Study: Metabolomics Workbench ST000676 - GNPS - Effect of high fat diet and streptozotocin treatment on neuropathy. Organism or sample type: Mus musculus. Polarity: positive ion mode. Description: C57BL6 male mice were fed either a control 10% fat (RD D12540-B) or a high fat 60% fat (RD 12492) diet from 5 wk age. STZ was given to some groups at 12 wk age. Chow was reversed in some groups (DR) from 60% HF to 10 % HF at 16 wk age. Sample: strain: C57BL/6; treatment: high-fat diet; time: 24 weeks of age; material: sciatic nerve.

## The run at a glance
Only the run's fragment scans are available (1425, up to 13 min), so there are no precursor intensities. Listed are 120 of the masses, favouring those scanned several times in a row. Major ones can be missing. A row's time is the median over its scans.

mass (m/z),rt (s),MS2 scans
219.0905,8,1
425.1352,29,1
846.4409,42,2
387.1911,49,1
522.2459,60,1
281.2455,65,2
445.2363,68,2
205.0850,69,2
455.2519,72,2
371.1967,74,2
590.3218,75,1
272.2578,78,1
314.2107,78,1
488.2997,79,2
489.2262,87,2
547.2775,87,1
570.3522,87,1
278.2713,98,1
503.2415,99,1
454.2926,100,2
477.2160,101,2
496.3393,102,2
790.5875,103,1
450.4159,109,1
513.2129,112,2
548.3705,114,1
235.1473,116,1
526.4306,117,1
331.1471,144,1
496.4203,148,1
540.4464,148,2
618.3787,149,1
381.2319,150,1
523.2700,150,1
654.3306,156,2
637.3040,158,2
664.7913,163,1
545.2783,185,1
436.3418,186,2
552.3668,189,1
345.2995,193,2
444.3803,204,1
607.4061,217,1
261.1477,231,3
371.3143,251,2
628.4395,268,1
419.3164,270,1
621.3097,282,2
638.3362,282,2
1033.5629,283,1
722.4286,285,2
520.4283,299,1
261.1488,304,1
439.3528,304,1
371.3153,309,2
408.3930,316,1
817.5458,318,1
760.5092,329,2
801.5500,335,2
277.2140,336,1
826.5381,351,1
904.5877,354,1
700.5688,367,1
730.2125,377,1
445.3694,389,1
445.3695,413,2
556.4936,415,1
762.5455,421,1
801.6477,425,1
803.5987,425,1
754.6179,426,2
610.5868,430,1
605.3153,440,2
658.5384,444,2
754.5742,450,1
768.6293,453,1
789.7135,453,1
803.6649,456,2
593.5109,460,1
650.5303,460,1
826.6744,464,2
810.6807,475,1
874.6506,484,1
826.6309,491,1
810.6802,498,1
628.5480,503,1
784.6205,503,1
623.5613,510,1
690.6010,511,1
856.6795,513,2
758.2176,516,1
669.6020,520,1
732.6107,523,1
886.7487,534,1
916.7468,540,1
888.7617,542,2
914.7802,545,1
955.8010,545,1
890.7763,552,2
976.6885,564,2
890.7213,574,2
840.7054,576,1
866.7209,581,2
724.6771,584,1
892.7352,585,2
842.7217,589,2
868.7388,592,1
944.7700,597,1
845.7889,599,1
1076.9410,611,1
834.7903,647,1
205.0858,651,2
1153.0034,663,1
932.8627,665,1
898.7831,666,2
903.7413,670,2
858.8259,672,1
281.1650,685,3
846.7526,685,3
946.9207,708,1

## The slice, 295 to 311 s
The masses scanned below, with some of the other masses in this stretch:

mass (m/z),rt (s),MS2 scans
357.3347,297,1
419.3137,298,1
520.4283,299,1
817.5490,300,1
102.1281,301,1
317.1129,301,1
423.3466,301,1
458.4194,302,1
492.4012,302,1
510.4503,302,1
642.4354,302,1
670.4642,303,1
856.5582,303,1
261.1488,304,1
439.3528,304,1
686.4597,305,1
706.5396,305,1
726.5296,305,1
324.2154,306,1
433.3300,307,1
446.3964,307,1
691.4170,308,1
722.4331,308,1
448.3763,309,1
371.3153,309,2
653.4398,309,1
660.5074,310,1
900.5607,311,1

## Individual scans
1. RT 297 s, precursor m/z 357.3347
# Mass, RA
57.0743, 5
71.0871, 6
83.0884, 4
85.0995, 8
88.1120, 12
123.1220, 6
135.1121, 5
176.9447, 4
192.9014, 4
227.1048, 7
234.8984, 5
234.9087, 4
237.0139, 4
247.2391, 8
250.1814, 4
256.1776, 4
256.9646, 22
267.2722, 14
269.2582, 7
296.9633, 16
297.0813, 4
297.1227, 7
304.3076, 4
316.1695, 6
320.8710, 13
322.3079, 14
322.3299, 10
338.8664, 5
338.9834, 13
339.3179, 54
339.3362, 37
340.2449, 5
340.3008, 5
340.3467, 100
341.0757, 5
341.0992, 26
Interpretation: Composition C22H45O3+; not identified further. A better scan would help confirm this.

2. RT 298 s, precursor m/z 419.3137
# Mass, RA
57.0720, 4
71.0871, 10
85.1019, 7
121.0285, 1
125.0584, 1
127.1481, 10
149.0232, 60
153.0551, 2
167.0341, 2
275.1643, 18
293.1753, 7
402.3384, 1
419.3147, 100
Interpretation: Likely Diisononyl phthalate, CC(C)CCCCCCOC(=O)c1ccccc1C(=O)OCCCCCCC(C)C or a close isomer (C26H42O4, [M+H]+).
Peaks:
- 85.1019 = C6H13+
- 127.1481 = C9H19+
- 149.0232 = C8H5O3+
- 275.1643 = C17H23O3+ loss of C9H20O
- 293.1753 = C17H25O4+ loss of C9H18
- 419.3147 = precursor

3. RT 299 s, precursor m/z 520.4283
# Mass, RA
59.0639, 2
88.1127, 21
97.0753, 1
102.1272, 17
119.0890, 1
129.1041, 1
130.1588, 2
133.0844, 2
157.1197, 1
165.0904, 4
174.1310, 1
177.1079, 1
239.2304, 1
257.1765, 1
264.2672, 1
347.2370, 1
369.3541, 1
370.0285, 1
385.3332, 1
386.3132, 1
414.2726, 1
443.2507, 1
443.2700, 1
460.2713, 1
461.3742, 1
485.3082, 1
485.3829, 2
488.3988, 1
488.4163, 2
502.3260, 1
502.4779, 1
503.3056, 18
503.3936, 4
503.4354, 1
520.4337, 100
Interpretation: Small ions: 130.1588 C8H20N+, 102.1272 C6H16N+, 88.1127 C5H14N+.

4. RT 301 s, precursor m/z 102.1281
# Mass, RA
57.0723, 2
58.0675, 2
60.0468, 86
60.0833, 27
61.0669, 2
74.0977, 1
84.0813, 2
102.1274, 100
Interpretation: Best ion formula, uncertain: C6H16N+.

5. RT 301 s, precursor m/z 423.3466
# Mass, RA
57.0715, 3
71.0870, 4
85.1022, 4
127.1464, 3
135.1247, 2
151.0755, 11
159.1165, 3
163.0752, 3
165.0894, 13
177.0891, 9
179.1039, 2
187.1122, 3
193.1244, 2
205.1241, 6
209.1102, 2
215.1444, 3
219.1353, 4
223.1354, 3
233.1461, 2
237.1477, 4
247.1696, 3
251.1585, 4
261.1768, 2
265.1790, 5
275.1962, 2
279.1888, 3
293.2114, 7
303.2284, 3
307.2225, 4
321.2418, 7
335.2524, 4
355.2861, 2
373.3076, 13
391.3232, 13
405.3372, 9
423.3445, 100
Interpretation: Best ion formula, uncertain: C26H47O4+.

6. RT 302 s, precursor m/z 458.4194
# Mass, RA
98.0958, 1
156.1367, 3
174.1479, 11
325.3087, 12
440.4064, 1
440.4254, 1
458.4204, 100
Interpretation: Composition C27H56NO4+; not identified further.
Peaks:
- 98.0958 = C6H12N+
- 156.1367 = C9H18NO+
- 174.1479 = C9H20NO2+
- 325.3087 = C21H41O2+ loss of C6H15NO2
- 440.4064 = C27H54NO3+ loss of H2O
- 458.4204 = precursor

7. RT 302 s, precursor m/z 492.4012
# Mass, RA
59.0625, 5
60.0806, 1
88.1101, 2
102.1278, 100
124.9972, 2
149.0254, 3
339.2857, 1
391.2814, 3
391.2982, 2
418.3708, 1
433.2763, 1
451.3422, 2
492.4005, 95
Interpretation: Best ion formula, uncertain: C30H54NO4+.

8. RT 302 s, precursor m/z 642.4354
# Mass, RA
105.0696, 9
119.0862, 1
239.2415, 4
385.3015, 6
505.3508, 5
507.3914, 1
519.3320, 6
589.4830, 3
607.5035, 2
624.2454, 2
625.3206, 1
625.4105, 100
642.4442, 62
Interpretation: Losses from the precursor: NH3 to 625.4105. Formula candidates: C38H60NO7+ 0.69. If right, neutral C38H56O7, [M+NH4]+. Under C38H60NO7+: assigned ions: 625.4105 C38H57O7+, 519.3320 C30H47O7+, 505.3508 C30H49O6+, 105.0696 C8H9+.

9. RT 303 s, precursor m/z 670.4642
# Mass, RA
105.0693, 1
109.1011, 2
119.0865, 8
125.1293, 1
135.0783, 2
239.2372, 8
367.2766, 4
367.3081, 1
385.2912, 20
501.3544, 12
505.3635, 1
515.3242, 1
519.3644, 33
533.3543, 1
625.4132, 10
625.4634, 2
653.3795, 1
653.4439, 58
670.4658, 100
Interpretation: Best ion formula, uncertain: C40H64NO7+.
Peaks:
- 239.2372 = C16H31O+
- 385.2912 = C22H41O5+
- 501.3544 = C31H49O5+ loss of C9H15NO2
- 519.3644 = C31H51O6+ loss of C9H13NO
- 653.4439 = C40H61O7+ loss of NH3
- 670.4658 = precursor

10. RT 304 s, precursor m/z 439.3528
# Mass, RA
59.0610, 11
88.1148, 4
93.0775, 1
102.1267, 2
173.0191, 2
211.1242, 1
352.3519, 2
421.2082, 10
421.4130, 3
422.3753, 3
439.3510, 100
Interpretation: Small ions: 102.1267 C6H16N+, 59.0610 C2H7N2+.

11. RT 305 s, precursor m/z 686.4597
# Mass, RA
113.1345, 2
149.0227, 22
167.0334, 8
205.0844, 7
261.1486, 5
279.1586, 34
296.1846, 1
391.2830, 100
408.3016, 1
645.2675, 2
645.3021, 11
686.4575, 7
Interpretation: Best ion formula, uncertain: C40H64NO8+. This ion alone may not settle the call.
Peaks:
- 149.0227 = C8H5O3+
- 167.0334 = C8H7O4+
- 205.0844 = C12H13O3+
- 261.1486 = C16H21O3+
- 279.1586 = C16H23O4+
- 391.2830 = C24H39O4+
- 686.4575 = precursor

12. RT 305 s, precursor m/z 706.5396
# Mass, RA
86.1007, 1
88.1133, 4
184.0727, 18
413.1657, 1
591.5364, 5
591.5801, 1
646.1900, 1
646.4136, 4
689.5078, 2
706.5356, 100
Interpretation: Fragments are those of a phosphatidylcholine. Mass fits PC 30:0, C38H76NO8P, as [M+H]+. Sum composition; the individual chains are not resolved.
Peaks:
- 184.0727 = C5H15NO4P+
- 689.5078 = C38H74O8P+ loss of NH3
- 706.5356 = precursor

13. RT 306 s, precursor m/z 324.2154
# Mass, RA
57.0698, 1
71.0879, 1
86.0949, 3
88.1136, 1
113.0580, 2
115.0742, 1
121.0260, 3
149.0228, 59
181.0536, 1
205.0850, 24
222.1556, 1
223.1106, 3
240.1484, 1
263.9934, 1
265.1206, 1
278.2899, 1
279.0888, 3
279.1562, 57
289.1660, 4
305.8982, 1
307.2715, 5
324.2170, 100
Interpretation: Best ion formula, uncertain: C18H30NO4+. This spectrum alone may not be enough to confirm it.
Peaks:
- 149.0228 = C8H5O3+
- 279.1562 = C16H23O4+ loss of C2H7N
- 324.2170 = precursor
Chance of each structure for C18H26O4 [M+NH4]+:
- Dipentyl phthalate, CCCCCOC(=O)c1ccccc1C(=O)OCCCCC, p=0.21
- something else, p=0.79

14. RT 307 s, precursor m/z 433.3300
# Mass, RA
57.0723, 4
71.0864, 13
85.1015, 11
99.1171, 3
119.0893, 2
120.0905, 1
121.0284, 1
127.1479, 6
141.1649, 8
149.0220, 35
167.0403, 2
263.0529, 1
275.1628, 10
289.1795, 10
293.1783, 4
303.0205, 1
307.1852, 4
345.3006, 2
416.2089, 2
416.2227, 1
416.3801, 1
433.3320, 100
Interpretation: C27H45O4+; most likely C27H44O4 as [M+H]+. No structure assigned. Likely class: Benzene and substituted derivatives.
Peaks:
- 71.0864 = C5H11+
- 85.1015 = C6H13+
- 99.1171 = C7H15+
- 127.1479 = C9H19+
- 149.0220 = C8H5O3+
- 275.1628 = C17H23O3+ loss of C10H22O
- 289.1795 = C18H25O3+ loss of C9H20O
- 345.3006 = C20H41O4+ loss of C7H4
- 433.3320 = precursor

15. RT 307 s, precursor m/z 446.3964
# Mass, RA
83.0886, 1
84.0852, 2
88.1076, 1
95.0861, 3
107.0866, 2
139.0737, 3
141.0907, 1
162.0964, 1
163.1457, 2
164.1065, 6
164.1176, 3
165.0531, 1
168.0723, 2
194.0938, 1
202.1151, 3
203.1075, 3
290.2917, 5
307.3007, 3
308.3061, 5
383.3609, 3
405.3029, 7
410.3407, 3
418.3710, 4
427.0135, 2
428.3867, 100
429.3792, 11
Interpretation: Losses from the precursor: H2O to 428.3867. Formula candidates: C29H52NO2+ 0.89. If right, neutral C29H51NO2, [M+H]+. Under C29H52NO2+: assigned product ions: 428.3867 C29H50NO+, 164.1065 C10H14NO+.

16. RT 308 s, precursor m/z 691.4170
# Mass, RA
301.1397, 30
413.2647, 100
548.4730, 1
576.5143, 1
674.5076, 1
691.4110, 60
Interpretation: Best ion formula, uncertain: C40H60NaO8+. A better scan would help confirm this.
Peaks:
- 301.1397 = C16H22NaO4+
- 691.4110 = precursor

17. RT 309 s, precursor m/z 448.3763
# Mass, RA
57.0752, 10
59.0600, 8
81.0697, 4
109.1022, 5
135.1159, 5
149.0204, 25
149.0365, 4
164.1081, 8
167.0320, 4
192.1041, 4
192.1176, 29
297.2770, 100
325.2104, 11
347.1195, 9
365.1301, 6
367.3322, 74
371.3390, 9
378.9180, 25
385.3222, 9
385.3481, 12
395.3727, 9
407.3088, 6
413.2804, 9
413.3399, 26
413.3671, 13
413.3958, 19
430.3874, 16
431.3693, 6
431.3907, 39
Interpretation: Best ion formula, uncertain: C26H51NNaO3+. This ion alone may not settle the call.
Peaks:
- 81.0697 = C6H9+
- 135.1159 = C10H15+
- 297.2770 = C19H37O2+ loss of C7H14NNaO

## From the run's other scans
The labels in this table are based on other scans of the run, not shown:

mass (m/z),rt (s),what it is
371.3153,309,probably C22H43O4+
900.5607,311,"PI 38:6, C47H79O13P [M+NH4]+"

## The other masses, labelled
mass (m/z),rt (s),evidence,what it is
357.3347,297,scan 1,probably C22H45O3+
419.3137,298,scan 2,"likely Diisononyl phthalate or an isomer, C26H42O4 [M+H]+, usually a lab contaminant"
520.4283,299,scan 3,unknown
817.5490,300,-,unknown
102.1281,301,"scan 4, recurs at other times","tentatively C6H16N+ (perhaps background, or a peak's tail)"
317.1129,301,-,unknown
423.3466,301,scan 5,tentatively C26H47O4+
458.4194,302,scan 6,C27H56NO4+
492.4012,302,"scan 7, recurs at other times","tentatively C30H54NO4+ (perhaps background, or a peak's tail)"
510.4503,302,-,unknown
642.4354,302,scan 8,unknown
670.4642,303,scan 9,tentatively C40H64NO7+
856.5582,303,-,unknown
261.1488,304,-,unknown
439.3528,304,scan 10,unknown
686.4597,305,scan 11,tentatively C40H64NO8+
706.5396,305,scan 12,"PC 30:0, C38H76NO8P [M+H]+"
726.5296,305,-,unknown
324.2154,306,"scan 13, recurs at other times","tentatively C18H30NO4+ (perhaps background, or a peak's tail)"
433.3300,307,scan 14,probably C27H44O4 [M+H]+
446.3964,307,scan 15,unknown
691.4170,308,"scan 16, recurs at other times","tentatively C40H60NaO8+ (perhaps background, or a peak's tail)"
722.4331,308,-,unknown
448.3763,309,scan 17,tentatively C26H51NNaO3+
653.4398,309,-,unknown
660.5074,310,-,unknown